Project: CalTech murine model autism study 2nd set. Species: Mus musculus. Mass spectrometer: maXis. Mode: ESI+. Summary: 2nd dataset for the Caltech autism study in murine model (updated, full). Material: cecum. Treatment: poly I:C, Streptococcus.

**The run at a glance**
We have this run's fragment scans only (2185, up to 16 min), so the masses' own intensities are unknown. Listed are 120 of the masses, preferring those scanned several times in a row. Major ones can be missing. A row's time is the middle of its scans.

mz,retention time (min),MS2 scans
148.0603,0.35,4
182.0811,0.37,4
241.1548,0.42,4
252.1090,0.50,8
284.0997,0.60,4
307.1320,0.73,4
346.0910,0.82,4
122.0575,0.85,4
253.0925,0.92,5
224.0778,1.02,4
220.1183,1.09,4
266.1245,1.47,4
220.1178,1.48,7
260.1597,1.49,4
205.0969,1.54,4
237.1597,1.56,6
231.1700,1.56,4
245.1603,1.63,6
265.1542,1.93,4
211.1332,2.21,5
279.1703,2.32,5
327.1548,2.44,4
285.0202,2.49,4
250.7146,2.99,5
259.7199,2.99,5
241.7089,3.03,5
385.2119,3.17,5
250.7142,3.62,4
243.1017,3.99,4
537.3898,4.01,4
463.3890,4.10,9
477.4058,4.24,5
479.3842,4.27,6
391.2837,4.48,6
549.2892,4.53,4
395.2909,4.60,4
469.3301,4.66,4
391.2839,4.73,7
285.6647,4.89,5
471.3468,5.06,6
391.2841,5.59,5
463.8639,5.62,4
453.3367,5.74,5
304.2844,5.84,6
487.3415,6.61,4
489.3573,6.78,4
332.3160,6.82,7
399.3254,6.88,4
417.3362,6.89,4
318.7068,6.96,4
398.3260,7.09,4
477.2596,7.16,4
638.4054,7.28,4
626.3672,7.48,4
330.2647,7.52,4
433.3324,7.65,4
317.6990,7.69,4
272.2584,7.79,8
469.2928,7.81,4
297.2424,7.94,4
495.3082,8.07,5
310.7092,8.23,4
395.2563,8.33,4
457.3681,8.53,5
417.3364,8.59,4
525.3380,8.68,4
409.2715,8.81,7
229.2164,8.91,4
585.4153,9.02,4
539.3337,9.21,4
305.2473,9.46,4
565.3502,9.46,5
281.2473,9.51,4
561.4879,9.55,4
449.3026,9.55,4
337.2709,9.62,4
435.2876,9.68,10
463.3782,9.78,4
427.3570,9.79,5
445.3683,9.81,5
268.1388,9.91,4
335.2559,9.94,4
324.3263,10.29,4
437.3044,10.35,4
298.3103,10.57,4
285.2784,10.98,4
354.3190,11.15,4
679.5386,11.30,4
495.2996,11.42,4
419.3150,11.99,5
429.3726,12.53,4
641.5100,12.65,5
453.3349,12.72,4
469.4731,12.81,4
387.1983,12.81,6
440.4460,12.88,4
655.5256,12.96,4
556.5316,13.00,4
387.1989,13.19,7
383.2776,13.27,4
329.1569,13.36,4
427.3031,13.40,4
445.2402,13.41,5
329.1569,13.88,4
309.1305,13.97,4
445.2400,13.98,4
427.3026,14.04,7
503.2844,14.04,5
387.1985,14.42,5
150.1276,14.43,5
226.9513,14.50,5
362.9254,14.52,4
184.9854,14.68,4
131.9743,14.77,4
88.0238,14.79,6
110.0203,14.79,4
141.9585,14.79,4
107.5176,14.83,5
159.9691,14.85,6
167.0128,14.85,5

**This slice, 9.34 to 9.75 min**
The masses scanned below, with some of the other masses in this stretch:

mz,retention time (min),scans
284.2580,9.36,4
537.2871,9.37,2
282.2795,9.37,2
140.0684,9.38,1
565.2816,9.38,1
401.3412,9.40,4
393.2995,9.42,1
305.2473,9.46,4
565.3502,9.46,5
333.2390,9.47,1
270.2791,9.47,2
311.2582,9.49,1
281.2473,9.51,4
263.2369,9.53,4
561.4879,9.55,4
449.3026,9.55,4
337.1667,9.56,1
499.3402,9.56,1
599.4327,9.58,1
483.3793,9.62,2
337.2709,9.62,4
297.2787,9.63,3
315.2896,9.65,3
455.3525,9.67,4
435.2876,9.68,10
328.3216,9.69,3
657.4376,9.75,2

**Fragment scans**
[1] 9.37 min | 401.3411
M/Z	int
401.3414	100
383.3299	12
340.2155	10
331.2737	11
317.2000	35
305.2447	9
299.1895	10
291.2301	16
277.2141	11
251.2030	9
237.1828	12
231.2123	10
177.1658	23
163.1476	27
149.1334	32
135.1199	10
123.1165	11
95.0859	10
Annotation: Ion formula C27H45O2+; adduct and structure open.

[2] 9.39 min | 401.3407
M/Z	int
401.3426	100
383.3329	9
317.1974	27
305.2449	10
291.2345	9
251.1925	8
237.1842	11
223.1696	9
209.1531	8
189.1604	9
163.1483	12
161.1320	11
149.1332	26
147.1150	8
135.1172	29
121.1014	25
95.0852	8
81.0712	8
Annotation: Ion formula C27H45O2+; adduct and structure open. Confidence 0.96. Class: Steroids and steroid derivatives.
Fragment ions:
  81.0712 = C6H9+
  95.0852 = C7H11+
  121.1014 = C9H13+
  135.1172 = C10H15+
  149.1332 = C11H17+
  161.1320 = C12H17+
  163.1483 = C12H19+
  209.1531 = C13H21O2+
  223.1696 = C14H23O2+
  237.1842 = C15H25O2+
  291.2345 = C19H31O2+
  383.3329 = C27H43O+ (loss of H2O)
  401.3426 = precursor
Chance of each structure:
  0.19 3beta-Hydroxy-5beta-cholestan-26-oic acid, CC(CCCC(C)C1CCC2C3CCC4CC(O)CCC4(C)C3CCC12C)C(=O)O as [M+H-H2O]+
  0.11 CC(CCCC(C)C1CCC2C3CCC4CC=CCC4(C)C3CCC12C)C(=O)O as [M+H]+
  0.07 CC(CCCC(C)C1CCC2C3CCC4CCCC(O)C4(C)C3CCC12C)C(=O)O as [M+H-H2O]+
  0.63 not listed

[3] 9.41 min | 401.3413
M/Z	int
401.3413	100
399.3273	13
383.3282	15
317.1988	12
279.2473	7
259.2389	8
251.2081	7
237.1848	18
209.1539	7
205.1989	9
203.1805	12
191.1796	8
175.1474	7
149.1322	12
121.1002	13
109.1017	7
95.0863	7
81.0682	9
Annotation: Ion formula C27H45O2+; adduct and structure open.

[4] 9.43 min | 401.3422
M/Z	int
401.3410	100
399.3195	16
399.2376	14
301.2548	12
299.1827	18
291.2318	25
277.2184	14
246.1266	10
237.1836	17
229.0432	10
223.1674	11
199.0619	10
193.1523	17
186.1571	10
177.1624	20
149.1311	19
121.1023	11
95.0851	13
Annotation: Ion formula C27H45O2+; adduct and structure open.

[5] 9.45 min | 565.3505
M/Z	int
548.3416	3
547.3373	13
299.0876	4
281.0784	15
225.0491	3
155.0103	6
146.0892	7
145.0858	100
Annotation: Ion C28H54O9P+, likely [M+H]+ of C28H53O9P; structure open. Confidence 0.98. Class: Glycerophospholipids.
Fragment ions:
  145.0858 = C7H13O3+
  155.0103 = C3H8O5P+
  281.0784 = C10H18O7P+
  547.3373 = C28H52O8P+ (loss of H2O)

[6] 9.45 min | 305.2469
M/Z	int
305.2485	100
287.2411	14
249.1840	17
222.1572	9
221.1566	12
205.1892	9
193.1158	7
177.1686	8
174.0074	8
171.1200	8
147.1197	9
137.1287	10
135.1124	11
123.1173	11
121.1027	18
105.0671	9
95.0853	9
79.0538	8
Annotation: Ion formula C20H33O2+; adduct and structure open.

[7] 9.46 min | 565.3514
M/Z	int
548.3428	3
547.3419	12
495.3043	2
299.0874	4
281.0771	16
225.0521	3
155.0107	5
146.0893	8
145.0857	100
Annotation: Ion C28H54O9P+, likely [M+H]+ of C28H53O9P; structure open. Confidence 0.98. Class: Glycerophospholipids.
Fragment ions:
  145.0857 = C7H13O3+
  155.0107 = C3H8O5P+
  281.0771 = C10H18O7P+
  547.3419 = C28H52O8P+ (loss of H2O)

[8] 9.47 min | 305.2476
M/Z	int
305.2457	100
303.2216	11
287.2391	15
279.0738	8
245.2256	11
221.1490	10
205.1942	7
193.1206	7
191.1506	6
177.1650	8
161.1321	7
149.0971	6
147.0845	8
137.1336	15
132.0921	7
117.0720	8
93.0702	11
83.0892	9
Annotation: Ion formula C20H33O2+; adduct and structure open.

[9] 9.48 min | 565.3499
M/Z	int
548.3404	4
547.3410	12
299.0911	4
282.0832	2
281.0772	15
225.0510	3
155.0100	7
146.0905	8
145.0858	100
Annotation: Ion C28H54O9P+, likely [M+H]+ of C28H53O9P; structure open. Confidence 0.98. Class: Glycerophospholipids.
Fragment ions:
  145.0858 = C7H13O3+
  155.0100 = C3H8O5P+
  281.0772 = C10H18O7P+
  547.3410 = C28H52O8P+ (loss of H2O)

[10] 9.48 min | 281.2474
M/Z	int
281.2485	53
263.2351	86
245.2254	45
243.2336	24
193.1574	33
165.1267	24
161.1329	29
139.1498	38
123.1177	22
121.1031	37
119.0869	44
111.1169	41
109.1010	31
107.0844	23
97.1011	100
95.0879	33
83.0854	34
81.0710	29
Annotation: Ion formula C18H33O2+; adduct and structure open. Confidence 1.00.
Fragment ions:
  81.0710 = C6H9+
  83.0854 = C6H11+
  97.1011 = C7H13+
  109.1010 = C8H13+
  111.1169 = C8H15+
  119.0869 = C9H11+
  123.1177 = C9H15+
  165.1267 = C11H17O+
  243.2336 = C15H31O2+ (loss of C3H2)
  245.2254 = C18H29+ (loss of 2 H2O)
  281.2485 = precursor

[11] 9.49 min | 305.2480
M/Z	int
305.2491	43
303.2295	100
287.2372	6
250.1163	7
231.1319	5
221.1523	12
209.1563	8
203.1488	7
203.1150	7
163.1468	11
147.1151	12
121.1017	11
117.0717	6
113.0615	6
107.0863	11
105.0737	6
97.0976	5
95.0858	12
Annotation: Ion formula C20H33O2+; adduct and structure open. This scan alone may not settle the call.

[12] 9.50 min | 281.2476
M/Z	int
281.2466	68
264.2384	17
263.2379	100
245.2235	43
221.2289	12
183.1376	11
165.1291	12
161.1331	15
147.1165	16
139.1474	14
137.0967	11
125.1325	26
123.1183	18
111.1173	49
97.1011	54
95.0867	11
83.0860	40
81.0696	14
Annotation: Ion C18H33O2+, likely [M+H]+ of C18H32O2; structure open. Confidence 0.82. Class: Fatty Acyls.
Fragment ions:
  81.0696 = C6H9+
  83.0860 = C6H11+
  95.0867 = C7H11+
  97.1011 = C7H13+
  111.1173 = C8H15+
  123.1183 = C9H15+
  125.1325 = C9H17+
  137.0967 = C9H13O+
  139.1474 = C10H19+
  147.1165 = C11H15+
  183.1376 = C11H19O2+ (loss of C7H14)
  263.2379 = C18H31O+ (loss of H2O)
  281.2466 = precursor

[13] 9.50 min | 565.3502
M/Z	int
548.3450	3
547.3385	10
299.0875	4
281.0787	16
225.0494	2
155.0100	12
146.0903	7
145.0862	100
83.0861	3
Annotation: Ion C28H54O9P+, likely [M+H]+ of C28H53O9P; structure open. Confidence 0.98. Class: Glycerophospholipids.
Fragment ions:
  145.0862 = C7H13O3+
  155.0100 = C3H8O5P+
  281.0787 = C10H18O7P+
  547.3385 = C28H52O8P+ (loss of H2O)

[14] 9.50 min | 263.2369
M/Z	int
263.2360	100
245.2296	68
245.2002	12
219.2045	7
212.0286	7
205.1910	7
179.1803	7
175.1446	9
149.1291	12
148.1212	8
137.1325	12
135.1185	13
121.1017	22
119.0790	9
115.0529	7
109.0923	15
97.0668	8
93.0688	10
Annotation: Ion C18H31O+, likely [M+H]+ of C18H30O; structure open.

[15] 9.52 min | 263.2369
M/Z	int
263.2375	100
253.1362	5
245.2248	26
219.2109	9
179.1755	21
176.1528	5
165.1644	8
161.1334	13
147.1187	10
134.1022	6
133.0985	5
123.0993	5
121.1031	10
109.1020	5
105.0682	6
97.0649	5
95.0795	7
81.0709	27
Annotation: Ion formula C18H31O+; adduct and structure open.

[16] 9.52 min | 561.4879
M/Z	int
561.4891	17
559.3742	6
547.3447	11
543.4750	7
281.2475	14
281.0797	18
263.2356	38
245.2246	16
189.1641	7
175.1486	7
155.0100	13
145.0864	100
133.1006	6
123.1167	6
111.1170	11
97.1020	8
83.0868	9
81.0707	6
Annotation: Best ion formula, uncertain: C36H65O4+. This scan alone may not settle the call. Confidence 0.74.
Fragment ions:
  81.0707 = C6H9+
  83.0868 = C6H11+
  97.1020 = C7H13+
  111.1170 = C8H15+
  123.1167 = C9H15+
  133.1006 = C10H13+
  145.0864 = C7H13O3+
  175.1486 = C13H19+
  189.1641 = C14H21+
  263.2356 = C18H31O+
  281.2475 = C18H33O2+
  543.4750 = C36H63O3+ (loss of H2O)
  561.4891 = precursor

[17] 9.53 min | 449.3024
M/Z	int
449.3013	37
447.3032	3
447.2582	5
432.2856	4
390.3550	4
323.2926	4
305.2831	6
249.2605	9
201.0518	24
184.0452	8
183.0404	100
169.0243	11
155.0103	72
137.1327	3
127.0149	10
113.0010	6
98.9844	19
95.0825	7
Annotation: Best ion formula, uncertain: C23H46O6P+. Confidence 0.58.
Fragment ions:
  98.9844 = H4O4P+
  113.0010 = CH6O4P+
  127.0149 = C2H8O4P+
  155.0103 = C3H8O5P+
  201.0518 = C5H14O6P+
  305.2831 = C21H37O+
  323.2926 = C21H39O2+
  449.3013 = precursor
Chance of each structure for C23H45O6P [M+H]+:
  0.10 CCCCCC=CCC=CCCCCCCCCOCC(O)COP(=O)(O)OCC (in silico)
  0.05 CCCCCCCCC=CCCCCCCCC1OCC(COP(=O)(OC)OC)O1
  0.85 not listed

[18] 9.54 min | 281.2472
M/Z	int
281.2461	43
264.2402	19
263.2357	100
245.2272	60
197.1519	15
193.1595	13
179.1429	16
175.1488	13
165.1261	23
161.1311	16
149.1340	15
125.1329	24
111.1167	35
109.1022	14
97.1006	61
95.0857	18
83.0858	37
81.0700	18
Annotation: Ion C18H33O2+, likely [M+H]+ of C18H32O2; structure open. Confidence 0.83.
Fragment ions:
  81.0700 = C6H9+
  83.0858 = C6H11+
  95.0857 = C7H11+
  97.1006 = C7H13+
  109.1022 = C8H13+
  111.1167 = C8H15+
  125.1329 = C9H17+
  149.1340 = C11H17+
  179.1429 = C12H19O+
  193.1595 = C13H21O+ (loss of C5H12O)
  245.2272 = C18H29+ (loss of 2 H2O)
  263.2357 = C18H31O+ (loss of H2O)
  281.2461 = precursor

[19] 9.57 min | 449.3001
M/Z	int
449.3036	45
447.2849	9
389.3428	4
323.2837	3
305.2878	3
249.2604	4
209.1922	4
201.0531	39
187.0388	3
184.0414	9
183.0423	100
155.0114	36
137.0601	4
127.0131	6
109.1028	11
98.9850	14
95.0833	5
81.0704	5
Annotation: Best ion formula, uncertain: C23H46O6P+. Confidence 0.58.
Fragment ions:
  81.0704 = C6H9+
  98.9850 = H4O4P+
  155.0114 = C3H8O5P+
  183.0423 = C5H12O5P+
  201.0531 = C5H14O6P+
  449.3036 = precursor
Chance of each structure for C23H45O6P [M+H]+:
  0.10 CCCCCC=CCC=CCCCCCCCCOCC(O)COP(=O)(O)OCC (in silico)
  0.05 CCCCCCCCC=CCCCCCCCC1OCC(COP(=O)(OC)OC)O1
  0.85 not listed

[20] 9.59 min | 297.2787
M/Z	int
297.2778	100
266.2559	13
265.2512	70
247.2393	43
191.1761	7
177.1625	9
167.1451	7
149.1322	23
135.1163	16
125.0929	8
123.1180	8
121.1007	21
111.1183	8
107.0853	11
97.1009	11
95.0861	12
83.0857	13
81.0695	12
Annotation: Ion formula C19H37O2+; adduct and structure open. Confidence 1.00. Class: Fatty Acyls.
Fragment ions:
  81.0695 = C6H9+
  83.0857 = C6H11+
  95.0861 = C7H11+
  97.1009 = C7H13+
  107.0853 = C8H11+
  111.1183 = C8H15+
  121.1007 = C9H13+
  123.1180 = C9H15+
  135.1163 = C10H15+
  149.1322 = C11H17+
  265.2512 = C18H33O+ (loss of CH4O)
  297.2778 = precursor

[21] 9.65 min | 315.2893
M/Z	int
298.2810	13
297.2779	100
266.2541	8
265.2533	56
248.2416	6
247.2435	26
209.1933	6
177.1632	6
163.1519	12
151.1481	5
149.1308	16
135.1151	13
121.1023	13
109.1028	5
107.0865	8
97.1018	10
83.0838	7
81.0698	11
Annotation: Ion C19H39O3+, likely [M+H]+ of C19H38O3; structure open. Confidence 0.97. Class: Fatty Acyls.
Fragment ions:
  81.0698 = C6H9+
  97.1018 = C7H13+
  107.0865 = C8H11+
  121.1023 = C9H13+
  151.1481 = C11H19+
  247.2435 = C18H31+
  265.2533 = C18H33O+
  297.2779 = C19H37O2+ (loss of H2O)

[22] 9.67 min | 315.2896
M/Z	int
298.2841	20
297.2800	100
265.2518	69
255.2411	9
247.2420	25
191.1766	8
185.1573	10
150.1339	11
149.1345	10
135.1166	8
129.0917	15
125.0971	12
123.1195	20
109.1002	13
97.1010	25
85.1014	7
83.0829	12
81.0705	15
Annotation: Ion C19H39O3+, likely [M+H]+ of C19H38O3; structure open. Confidence 0.93. Class: Fatty Acyls.
Fragment ions:
  81.0705 = C6H9+
  85.1014 = C6H13+
  97.1010 = C7H13+
  109.1002 = C8H13+
  125.0971 = C8H13O+
  129.0917 = C7H13O2+
  135.1166 = C10H15+
  247.2420 = C18H31+
  265.2518 = C18H33O+
  297.2800 = C19H37O2+ (loss of H2O)

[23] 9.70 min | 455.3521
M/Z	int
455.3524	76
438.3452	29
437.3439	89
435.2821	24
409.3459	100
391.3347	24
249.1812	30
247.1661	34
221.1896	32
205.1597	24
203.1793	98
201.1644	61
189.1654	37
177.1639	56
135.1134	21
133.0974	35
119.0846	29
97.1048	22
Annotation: Ion formula C30H47O3+; adduct and structure open. Confidence 1.00.
Fragment ions:
  119.0846 = C9H11+
  177.1639 = C13H21+
  189.1654 = C14H21+
  201.1644 = C15H21+
  203.1793 = C15H23+
  205.1597 = C14H21O+
  221.1896 = C15H25O+
  391.3347 = C29H43+ (loss of CH2O2 + H2O)
  409.3459 = C29H45O+ (loss of CH2O2)
  437.3439 = C30H45O2+ (loss of H2O)
  455.3524 = precursor
Chance of each structure:
  0.07 Hederagenin, CC1(C)CCC2(C(=O)O)CCC3(C)C(=CCC4C5(C)CCC(O)C(C)(CO)C5CCC43C)C2C1 as [M+H-H2O]+
  0.04 3-Hydroxy-11-ursen-28,13-olide, CC1CCC23CCC4(C)C5(C)CCC6C(C)(C)C(O)CCC6(C)C5C=CC4(OC2=O)C3C1C as [M+H]+
  0.04 Betulonic acid, C=C(C)C1CCC2(C(=O)O)CCC3(C)C(CCC4C5(C)CCC(=O)C(C)(C)C5CCC43C)C12 as [M+H]+
  0.04 Abruslactone A, CC12CC(OC1=O)C1(C)CCC3(C)C(=CCC4C5(C)CCC(O)C(C)(C)C5CCC43C)C1C2 as [M+H]+
  0.81 not listed

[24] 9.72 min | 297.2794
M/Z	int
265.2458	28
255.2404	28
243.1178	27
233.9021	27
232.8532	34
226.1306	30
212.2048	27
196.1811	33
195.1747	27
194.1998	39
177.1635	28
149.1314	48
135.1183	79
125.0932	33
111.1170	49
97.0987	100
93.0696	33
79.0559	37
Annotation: Elutes with scan 21, and together they fit one molecule, C19H38O3, as [M+H]+ there and [M+H-H2O]+ here. The ion is then C19H37O2+.

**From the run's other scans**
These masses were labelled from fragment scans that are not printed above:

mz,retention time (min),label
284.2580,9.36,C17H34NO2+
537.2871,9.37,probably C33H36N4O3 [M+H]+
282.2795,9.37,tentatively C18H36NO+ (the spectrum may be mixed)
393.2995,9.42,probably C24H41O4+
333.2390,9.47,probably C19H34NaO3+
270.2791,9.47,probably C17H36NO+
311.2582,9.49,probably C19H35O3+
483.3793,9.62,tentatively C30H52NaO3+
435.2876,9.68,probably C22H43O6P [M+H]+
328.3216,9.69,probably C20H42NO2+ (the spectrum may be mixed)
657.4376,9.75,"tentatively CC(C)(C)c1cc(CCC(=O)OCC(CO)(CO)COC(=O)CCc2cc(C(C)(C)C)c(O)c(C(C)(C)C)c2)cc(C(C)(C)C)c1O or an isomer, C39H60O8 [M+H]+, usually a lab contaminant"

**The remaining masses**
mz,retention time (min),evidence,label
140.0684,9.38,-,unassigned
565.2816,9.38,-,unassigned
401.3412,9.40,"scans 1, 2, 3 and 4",probably C27H45O2+
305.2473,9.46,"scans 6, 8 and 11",probably C20H33O2+
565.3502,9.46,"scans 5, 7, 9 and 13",probably C28H53O9P [M+H]+
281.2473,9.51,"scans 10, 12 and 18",probably C18H32O2 [M+H]+
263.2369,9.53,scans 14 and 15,probably C18H30O [M+H]+
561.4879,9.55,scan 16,tentatively C36H65O4+
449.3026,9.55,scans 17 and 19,tentatively C23H46O6P+
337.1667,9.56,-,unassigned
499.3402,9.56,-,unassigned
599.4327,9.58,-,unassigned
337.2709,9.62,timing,probably [M+Na]+ of the molecule that gives 315.2896 (C19H38O3)
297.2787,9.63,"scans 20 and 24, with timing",probably [M+H-H2O]+ of the molecule that gives 315.2896 (C19H38O3)
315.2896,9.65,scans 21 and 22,probably C19H38O3 [M+H]+
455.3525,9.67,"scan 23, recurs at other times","C30H47O3+ (perhaps background, or a peak's tail)"

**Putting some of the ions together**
- At 9.65 min, 3 masses probably come from one molecule, C19H38O3: 315.2896 [M+H]+, 337.2709 [M+Na]+ and 297.2787 [M+H-H2O]+.